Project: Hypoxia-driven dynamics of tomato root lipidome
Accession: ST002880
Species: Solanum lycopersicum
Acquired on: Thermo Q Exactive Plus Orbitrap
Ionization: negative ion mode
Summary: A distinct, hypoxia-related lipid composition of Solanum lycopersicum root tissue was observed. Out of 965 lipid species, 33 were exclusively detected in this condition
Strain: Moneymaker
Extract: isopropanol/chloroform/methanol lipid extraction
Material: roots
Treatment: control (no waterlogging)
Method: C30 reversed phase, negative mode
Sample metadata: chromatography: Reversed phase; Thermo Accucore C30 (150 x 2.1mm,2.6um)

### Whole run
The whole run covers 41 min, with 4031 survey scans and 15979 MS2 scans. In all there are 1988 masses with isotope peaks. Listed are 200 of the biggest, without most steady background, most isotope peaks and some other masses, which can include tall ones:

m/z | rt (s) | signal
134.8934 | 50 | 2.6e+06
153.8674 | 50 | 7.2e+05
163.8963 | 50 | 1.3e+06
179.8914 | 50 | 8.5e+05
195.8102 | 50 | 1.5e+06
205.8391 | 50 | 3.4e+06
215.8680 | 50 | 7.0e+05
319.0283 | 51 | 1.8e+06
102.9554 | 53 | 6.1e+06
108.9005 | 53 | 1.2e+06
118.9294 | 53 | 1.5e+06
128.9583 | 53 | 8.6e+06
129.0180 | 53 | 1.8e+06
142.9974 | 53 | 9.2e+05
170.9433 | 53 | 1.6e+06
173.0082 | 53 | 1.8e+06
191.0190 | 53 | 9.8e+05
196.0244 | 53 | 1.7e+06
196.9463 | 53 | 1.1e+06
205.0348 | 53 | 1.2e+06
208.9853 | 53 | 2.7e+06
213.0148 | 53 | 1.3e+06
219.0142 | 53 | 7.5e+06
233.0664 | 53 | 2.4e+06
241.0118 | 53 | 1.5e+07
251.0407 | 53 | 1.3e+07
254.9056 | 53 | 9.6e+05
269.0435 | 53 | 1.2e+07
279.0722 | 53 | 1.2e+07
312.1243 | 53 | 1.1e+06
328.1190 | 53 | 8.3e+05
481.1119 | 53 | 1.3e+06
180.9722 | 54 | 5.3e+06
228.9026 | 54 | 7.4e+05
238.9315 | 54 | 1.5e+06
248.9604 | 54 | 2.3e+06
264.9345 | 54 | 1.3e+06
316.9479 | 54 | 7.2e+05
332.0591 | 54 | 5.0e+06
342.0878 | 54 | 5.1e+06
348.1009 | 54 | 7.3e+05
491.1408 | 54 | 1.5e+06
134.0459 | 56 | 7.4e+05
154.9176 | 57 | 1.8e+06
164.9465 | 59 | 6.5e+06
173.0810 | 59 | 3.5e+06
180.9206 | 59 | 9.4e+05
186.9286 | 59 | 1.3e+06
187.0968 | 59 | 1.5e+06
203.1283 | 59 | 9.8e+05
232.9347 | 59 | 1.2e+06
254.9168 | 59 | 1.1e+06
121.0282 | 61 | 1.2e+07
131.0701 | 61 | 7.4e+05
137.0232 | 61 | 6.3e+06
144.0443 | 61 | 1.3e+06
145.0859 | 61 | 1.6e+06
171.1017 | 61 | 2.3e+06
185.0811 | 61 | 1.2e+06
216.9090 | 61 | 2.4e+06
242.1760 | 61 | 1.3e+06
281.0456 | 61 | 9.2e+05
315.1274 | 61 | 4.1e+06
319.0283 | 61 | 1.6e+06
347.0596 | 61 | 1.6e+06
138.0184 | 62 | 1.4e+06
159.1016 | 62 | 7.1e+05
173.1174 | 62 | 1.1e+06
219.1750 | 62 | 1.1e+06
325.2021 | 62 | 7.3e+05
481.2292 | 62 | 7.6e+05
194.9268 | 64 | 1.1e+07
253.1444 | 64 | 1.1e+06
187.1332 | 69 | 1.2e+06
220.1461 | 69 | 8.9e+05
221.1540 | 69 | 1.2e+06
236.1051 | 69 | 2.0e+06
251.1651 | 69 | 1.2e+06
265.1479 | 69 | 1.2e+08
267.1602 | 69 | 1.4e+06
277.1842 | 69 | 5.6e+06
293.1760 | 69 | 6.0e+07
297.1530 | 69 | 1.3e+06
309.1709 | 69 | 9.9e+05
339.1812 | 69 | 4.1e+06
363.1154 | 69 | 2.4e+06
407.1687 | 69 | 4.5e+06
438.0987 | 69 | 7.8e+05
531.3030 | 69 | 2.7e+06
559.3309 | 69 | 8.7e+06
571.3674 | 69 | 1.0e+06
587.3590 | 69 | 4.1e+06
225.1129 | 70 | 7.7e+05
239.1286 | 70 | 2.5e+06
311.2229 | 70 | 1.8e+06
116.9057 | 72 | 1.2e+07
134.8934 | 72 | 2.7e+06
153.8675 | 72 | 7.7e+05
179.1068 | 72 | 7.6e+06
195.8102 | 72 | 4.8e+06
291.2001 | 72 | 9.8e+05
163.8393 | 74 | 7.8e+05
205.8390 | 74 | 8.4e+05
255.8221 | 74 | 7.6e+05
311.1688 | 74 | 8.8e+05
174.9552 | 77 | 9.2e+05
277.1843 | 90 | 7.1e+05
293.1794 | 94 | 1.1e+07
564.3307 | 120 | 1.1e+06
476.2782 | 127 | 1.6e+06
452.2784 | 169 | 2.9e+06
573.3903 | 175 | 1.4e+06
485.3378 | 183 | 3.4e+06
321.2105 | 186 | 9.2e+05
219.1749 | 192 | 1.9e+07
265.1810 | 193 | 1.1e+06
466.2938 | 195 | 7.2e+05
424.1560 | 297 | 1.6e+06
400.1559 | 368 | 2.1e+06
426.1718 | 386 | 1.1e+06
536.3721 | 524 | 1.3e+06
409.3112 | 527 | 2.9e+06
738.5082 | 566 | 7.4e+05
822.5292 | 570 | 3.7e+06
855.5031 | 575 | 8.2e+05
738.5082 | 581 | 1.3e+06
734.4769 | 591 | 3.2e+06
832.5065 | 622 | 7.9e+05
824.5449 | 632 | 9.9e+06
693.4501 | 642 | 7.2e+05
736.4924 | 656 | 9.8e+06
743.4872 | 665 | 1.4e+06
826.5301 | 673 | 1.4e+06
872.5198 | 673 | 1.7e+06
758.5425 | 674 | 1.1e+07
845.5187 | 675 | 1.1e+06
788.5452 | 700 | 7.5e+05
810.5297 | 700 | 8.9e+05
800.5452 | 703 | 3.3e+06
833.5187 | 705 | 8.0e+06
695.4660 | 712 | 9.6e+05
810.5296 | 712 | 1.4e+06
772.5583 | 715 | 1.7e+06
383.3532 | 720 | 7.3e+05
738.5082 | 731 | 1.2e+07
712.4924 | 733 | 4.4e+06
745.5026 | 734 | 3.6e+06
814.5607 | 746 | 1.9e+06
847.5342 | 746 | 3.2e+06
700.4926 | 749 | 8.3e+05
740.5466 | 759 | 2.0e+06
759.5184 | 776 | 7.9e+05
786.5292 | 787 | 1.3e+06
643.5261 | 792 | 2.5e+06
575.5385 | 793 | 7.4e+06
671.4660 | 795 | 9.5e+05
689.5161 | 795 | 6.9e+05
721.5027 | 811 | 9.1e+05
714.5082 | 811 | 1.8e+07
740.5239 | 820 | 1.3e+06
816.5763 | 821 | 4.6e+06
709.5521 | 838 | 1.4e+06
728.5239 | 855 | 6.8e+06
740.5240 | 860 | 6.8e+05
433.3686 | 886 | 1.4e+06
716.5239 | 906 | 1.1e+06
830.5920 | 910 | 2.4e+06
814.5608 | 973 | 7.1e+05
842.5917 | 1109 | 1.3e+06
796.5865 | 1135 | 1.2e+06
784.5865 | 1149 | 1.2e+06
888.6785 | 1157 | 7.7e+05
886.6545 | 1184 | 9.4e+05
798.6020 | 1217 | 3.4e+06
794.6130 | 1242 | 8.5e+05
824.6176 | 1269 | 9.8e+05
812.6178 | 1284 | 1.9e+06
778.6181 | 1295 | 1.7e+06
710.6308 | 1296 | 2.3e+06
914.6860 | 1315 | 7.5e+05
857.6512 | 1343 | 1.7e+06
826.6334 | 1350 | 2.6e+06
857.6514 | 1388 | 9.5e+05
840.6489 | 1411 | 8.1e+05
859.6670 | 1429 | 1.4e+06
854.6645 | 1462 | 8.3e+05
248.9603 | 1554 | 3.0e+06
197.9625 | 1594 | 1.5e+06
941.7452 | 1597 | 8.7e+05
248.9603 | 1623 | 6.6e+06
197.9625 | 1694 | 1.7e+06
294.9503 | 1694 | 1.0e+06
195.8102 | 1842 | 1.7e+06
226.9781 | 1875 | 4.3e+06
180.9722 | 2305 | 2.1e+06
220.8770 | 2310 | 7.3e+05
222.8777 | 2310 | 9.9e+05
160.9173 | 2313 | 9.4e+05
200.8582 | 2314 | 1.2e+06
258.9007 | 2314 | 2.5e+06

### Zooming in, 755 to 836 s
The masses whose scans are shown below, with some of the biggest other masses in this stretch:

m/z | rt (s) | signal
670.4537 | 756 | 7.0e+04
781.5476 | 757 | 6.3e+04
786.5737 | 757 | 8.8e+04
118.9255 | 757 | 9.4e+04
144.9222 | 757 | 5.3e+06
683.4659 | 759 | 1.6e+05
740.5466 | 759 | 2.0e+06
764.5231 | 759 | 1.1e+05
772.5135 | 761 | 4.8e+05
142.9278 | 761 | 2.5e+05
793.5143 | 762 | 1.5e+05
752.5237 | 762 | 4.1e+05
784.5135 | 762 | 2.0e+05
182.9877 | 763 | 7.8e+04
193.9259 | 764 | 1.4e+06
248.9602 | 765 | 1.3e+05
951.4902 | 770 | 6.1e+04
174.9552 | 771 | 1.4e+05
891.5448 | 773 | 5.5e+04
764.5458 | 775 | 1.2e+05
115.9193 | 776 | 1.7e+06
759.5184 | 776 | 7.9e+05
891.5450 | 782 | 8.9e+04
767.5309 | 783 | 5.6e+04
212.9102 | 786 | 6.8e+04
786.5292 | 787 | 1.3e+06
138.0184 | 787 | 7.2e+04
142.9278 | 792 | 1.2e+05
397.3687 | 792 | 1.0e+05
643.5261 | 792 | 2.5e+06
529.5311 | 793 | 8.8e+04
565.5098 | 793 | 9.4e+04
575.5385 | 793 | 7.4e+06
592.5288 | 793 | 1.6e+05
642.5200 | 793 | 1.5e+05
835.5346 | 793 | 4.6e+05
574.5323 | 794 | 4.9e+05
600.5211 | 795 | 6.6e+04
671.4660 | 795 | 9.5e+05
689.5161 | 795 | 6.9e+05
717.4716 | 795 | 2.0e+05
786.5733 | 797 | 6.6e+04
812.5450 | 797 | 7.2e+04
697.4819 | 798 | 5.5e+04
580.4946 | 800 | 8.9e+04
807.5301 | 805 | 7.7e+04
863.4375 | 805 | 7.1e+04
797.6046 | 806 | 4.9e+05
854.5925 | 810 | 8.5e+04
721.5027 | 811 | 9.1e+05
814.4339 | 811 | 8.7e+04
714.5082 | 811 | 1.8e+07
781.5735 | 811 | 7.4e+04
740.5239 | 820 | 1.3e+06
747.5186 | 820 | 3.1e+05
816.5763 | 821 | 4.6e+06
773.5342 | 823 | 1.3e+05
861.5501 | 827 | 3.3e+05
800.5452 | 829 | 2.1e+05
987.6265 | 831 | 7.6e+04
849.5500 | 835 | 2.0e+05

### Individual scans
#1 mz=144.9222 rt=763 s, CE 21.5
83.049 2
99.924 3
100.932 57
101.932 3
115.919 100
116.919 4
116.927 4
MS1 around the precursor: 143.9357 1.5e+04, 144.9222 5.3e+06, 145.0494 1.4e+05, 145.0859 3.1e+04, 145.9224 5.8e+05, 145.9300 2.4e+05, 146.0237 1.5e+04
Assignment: Reads as inorganic or metal-containing ion.

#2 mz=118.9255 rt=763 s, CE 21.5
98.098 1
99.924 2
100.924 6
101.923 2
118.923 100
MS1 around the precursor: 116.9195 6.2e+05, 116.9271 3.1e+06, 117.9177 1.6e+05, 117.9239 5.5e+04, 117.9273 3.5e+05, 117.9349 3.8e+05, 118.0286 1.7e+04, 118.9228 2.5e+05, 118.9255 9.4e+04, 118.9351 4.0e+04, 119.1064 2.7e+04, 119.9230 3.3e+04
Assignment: Reads as inorganic or metal-containing ion.

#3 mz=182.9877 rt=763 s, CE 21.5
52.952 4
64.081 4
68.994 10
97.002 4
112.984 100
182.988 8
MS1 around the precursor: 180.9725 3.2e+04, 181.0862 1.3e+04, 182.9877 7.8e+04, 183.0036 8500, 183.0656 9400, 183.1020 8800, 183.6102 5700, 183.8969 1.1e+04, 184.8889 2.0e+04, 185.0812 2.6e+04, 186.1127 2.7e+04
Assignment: Reads as inorganic or metal-containing ion.

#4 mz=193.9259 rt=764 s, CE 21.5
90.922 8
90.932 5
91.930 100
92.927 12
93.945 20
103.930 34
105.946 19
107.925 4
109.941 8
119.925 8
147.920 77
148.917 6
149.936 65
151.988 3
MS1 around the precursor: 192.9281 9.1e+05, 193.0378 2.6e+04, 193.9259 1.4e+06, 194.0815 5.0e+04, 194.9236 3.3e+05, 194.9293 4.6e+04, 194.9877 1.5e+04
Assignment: Reads as inorganic or metal-containing ion.

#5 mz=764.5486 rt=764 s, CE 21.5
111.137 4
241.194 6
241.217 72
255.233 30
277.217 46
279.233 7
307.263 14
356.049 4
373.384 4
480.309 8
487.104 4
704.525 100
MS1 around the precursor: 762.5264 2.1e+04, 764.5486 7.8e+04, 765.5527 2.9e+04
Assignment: Likely formula C39H78NO8P ([M+HCOO]-, ion C40H79NO10P-).
Peaks: m/z 241.217 C15H29O2-; m/z 255.233 C16H31O2-; m/z 277.217 C18H29O2-; m/z 279.233 C18H31O2-; m/z 307.263 C20H35O2-; m/z 373.384 C27H49-; m/z 480.309 C23H47NO7P-; m/z 704.525 C38H75NO8P- (loss of C2H4O2)

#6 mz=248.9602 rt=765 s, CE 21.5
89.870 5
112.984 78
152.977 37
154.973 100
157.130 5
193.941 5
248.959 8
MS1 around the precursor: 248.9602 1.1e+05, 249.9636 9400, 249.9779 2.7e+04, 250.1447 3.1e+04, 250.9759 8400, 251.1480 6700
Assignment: Reads as inorganic or metal-containing ion.

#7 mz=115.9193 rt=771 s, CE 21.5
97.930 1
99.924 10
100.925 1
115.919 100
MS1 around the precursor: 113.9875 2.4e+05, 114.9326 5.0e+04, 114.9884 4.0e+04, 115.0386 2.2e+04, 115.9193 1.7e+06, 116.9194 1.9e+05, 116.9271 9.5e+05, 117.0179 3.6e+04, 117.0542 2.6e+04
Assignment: Reads as inorganic or metal-containing ion. A better scan would help confirm this.

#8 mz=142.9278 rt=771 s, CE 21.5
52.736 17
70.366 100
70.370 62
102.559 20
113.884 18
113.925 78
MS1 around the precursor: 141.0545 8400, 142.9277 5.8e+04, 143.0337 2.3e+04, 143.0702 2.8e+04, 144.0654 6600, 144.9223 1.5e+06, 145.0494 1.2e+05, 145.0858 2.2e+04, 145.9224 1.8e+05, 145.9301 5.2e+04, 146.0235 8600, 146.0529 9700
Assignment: Reads as inorganic or metal-containing ion. A better scan would help confirm this.

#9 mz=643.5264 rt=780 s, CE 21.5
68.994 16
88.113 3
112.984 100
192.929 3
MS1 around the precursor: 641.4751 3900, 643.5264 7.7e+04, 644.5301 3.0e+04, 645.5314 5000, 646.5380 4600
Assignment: Reads as inorganic or metal-containing ion.

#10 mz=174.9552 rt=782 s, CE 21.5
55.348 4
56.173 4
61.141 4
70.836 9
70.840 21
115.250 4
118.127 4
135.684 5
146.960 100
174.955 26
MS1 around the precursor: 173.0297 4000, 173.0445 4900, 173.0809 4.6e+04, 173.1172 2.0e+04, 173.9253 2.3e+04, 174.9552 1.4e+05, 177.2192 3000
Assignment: Reads as inorganic or metal-containing ion. A better scan would help confirm this.

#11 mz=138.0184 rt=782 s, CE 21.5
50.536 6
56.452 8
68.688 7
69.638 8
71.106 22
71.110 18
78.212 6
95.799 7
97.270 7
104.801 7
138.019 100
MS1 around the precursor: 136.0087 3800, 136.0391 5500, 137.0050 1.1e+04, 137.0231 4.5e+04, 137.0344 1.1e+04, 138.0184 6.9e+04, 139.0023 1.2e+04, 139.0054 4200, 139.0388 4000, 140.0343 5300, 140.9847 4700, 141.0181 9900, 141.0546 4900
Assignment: Reads as inorganic or metal-containing ion. A better scan would help confirm this.

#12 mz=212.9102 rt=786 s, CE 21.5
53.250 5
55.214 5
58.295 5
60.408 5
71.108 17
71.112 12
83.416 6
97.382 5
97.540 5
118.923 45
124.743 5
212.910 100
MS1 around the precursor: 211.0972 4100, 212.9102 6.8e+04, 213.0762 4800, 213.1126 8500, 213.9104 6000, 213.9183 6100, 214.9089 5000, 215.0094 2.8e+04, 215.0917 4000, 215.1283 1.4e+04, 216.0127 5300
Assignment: Reads as inorganic or metal-containing ion. A better scan would help confirm this.

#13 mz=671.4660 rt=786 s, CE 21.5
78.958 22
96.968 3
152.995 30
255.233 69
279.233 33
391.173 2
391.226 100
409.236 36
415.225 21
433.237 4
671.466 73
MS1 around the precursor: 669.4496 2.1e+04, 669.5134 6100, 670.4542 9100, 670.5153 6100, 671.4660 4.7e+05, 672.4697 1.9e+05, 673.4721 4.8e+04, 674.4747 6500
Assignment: Level 3: PA 16:0_18:2 | C37H69O8P | [M-H]-.
Peaks: m/z 255.233 C16H31O2-; m/z 279.233 C18H31O2-; m/z 391.226 C19H36O6P-; m/z 409.236 C19H38O7P-; m/z 415.225 C21H36O6P-; m/z 671.466 C37H68O8P- (precursor)

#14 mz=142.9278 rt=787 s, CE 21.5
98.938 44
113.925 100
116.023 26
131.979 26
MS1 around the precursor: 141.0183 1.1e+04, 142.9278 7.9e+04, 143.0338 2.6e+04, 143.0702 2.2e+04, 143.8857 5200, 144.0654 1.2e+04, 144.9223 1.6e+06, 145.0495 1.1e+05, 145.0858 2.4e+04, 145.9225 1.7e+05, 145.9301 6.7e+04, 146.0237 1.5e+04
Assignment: Reads as inorganic or metal-containing ion.

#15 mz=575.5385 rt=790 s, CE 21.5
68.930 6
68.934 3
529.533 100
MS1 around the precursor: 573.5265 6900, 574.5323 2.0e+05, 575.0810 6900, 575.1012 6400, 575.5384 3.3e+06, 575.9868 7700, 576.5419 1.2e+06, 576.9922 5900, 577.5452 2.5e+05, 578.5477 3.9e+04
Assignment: Reads as inorganic or metal-containing ion.

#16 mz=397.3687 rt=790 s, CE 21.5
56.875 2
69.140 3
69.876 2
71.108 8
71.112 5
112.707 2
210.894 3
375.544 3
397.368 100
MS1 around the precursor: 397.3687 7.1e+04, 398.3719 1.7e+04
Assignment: Best ion formula, uncertain: C25H49O3-. A better scan would help confirm this.

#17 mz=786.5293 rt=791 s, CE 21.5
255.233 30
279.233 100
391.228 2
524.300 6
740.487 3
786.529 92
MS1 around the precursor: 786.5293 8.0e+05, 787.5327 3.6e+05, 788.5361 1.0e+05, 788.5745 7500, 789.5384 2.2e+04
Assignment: Likely formula C42H78NO10P ([M-H]-, ion C42H77NO10P-).
Peaks: m/z 255.233 C16H31O2-; m/z 279.233 C18H31O2-; m/z 524.300 C24H47NO9P-; m/z 786.529 C42H77NO10P- (precursor)
Possible structures for C42H78NO10P [M-H]- (probability): CCCCCC=CCC=CCCCCCCCC(=O)OC(COC(=O)CCCCCCCCCCCCCCC)COP(=O)(O)OCCNC(C)C(=O)O: 0.07; CCCCCC=CCC=CCCCCCCCC(=O)OC(COC(=O)CCCCCCCCCCCCCCC)COP(=O)(O)OCCNC(=O)OCC (in silico): 0.04; other: 0.89

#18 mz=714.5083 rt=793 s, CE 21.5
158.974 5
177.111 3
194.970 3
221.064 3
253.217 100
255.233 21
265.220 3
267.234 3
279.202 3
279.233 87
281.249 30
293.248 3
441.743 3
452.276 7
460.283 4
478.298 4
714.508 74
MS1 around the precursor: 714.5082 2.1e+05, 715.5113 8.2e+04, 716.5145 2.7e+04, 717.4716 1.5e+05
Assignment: Ion formula C39H73NO8P-; adduct and structure open.
Peaks: m/z 253.217 C16H29O2-; m/z 255.233 C16H31O2-; m/z 279.233 C18H31O2-; m/z 281.249 C18H33O2-; m/z 714.508 C39H73NO8P- (precursor)

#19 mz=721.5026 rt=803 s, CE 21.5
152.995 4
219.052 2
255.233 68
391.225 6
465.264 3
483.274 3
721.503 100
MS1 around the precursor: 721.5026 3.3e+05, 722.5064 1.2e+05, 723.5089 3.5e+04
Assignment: Level 3: PG 16:0_16:0 | C38H75O10P | [M-H]-.
Peaks: m/z 255.233 C16H31O2-; m/z 391.225 C19H36O6P-; m/z 721.503 C38H74O10P- (precursor)

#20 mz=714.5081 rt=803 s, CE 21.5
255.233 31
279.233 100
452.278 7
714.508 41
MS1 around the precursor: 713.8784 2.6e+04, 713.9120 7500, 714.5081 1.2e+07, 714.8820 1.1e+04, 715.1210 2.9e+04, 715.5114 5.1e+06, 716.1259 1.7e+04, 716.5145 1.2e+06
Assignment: phosphatidylethanolamine; PE 16:0_18:2; C39H74NO8P; [M-H]-. Chain lengths come from the fragments; sn-positions and double-bond positions are open.
Peaks: m/z 255.233 C16H31O2-; m/z 279.233 C18H31O2-; m/z 452.278 C21H43NO7P-; m/z 714.508 C39H73NO8P- (precursor)

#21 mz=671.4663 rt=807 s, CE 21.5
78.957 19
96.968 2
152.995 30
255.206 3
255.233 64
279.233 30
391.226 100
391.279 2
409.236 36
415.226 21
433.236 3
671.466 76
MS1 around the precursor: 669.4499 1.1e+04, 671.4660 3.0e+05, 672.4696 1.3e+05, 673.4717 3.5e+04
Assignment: Level 3: PA 16:0_18:2 | C37H69O8P | [M-H]-.
Peaks: m/z 255.233 C16H31O2-; m/z 279.233 C18H31O2-; m/z 391.226 C19H36O6P-; m/z 409.236 C19H38O7P-; m/z 415.226 C21H36O6P-; m/z 671.466 C37H68O8P- (precursor)

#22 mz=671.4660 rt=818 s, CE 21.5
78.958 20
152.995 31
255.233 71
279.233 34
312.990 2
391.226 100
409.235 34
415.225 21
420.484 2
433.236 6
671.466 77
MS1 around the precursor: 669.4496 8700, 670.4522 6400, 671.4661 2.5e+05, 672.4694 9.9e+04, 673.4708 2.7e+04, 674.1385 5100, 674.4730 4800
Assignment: The fragments point to phosphatidic acid: PA 16:0_18:2, C37H69O8P, [M-H]-. Chain lengths come from the fragments; sn-positions and double-bond positions are open.
Peaks: m/z 255.233 C16H31O2-; m/z 279.233 C18H31O2-; m/z 391.226 C19H36O6P-; m/z 409.235 C19H38O7P-; m/z 415.225 C21H36O6P-; m/z 433.236 C21H38O7P-; m/z 671.466 C37H68O8P- (precursor)

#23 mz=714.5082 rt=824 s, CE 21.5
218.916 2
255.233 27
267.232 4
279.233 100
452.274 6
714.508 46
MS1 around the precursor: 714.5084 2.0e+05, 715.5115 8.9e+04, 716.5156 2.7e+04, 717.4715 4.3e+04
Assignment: Likely formula C39H74NO8P ([M-H]-, ion C39H73NO8P-). Likely class: Glycerophospholipids.
Peaks: m/z 255.233 C16H31O2-; m/z 267.232 C17H31O2-; m/z 279.233 C18H31O2-; m/z 714.508 C39H73NO8P- (precursor)

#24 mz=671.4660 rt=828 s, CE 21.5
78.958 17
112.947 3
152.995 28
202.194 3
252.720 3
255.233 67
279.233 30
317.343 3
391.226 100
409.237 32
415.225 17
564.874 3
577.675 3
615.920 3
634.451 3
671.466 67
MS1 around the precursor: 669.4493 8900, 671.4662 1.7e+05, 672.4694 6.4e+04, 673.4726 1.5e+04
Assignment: [M-H]- of PA 16:0_18:2, C37H69O8P (rule-based lipid annotation). Chain lengths come from the fragments; sn-positions and double-bond positions are open.
Peaks: m/z 255.233 C16H31O2-; m/z 279.233 C18H31O2-; m/z 391.226 C19H36O6P-; m/z 409.237 C19H38O7P-; m/z 415.225 C21H36O6P-; m/z 671.466 C37H68O8P- (precursor)

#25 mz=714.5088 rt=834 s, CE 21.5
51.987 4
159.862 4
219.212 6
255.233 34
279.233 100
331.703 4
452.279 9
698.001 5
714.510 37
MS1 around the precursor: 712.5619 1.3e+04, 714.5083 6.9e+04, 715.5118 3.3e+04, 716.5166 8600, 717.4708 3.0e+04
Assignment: Likely formula C39H74NO8P ([M-H]-, ion C39H73NO8P-). Likely class: Glycerophospholipids.
Peaks: m/z 219.212 C16H27-; m/z 255.233 C16H31O2-; m/z 279.233 C18H31O2-; m/z 452.279 C21H43NO7P-; m/z 714.510 C39H73NO8P- (precursor)

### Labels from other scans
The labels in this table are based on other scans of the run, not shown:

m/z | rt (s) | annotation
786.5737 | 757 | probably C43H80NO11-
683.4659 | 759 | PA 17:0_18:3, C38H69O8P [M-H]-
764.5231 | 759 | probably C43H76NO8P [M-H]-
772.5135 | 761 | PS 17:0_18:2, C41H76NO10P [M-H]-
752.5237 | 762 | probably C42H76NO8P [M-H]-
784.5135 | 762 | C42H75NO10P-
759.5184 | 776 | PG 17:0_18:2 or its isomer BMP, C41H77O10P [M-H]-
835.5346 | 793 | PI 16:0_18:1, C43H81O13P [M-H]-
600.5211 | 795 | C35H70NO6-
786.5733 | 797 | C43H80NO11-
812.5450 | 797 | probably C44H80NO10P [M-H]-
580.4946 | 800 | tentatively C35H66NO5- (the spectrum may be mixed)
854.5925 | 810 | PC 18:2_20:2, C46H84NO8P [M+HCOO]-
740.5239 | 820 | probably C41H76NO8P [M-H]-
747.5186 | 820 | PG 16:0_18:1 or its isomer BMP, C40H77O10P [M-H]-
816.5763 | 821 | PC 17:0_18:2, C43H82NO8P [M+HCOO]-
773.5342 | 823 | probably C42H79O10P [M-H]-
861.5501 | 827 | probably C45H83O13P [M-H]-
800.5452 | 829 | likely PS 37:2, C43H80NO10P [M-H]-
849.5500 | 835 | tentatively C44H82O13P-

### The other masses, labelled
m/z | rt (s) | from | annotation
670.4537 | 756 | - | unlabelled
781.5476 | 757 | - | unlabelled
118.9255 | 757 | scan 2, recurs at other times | probably an inorganic or metal-containing ion (perhaps background, or a peak's tail)
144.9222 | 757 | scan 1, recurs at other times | probably an inorganic or metal-containing ion (perhaps background, or a peak's tail)
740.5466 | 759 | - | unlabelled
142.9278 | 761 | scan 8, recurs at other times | probably an inorganic or metal-containing ion (perhaps background, or a peak's tail)
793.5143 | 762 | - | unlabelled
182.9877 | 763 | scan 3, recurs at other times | probably an inorganic or metal-containing ion (perhaps background, or a peak's tail)
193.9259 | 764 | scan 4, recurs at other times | probably an inorganic or metal-containing ion (perhaps background, or a peak's tail)
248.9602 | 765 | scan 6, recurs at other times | probably an inorganic or metal-containing ion (perhaps background, or a peak's tail)
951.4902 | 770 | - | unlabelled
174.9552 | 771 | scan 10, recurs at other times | probably an inorganic or metal-containing ion (perhaps background, or a peak's tail)
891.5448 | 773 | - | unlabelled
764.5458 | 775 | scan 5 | probably C39H78NO8P [M+HCOO]-
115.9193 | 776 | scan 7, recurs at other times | probably an inorganic or metal-containing ion (perhaps background, or a peak's tail)
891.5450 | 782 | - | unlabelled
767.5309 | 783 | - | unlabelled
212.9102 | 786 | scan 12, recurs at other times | probably an inorganic or metal-containing ion (perhaps background, or a peak's tail)
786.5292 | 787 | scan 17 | probably C42H78NO10P [M-H]-
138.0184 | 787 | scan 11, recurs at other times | probably an inorganic or metal-containing ion (perhaps background, or a peak's tail)
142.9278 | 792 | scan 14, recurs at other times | probably an inorganic or metal-containing ion (perhaps background, or a peak's tail)
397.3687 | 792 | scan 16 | tentatively C25H49O3-
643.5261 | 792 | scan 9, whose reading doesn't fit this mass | unlabelled
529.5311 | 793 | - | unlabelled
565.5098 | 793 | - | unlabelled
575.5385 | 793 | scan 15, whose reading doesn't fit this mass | unlabelled
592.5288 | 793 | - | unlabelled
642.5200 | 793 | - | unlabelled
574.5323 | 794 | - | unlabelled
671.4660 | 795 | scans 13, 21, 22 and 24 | PA 16:0_18:2, C37H69O8P [M-H]-
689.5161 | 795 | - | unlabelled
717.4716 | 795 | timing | probably [M+HCOO]- of the molecule that gives 671.4660 (PA 16:0_18:2)
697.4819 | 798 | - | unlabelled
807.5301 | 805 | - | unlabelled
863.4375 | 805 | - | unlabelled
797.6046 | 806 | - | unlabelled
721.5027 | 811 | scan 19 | PG 16:0_16:0 or its isomer BMP, C38H75O10P [M-H]-
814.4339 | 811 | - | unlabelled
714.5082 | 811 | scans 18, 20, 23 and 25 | PE 16:0_18:2, C39H74NO8P [M-H]-
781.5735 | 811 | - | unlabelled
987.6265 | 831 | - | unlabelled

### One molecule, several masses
- At 795 s, 2 masses probably come from one molecule, PA 16:0_18:2 (C37H69O8P): 671.4660 [M-H]- and 717.4716 [M+HCOO]-.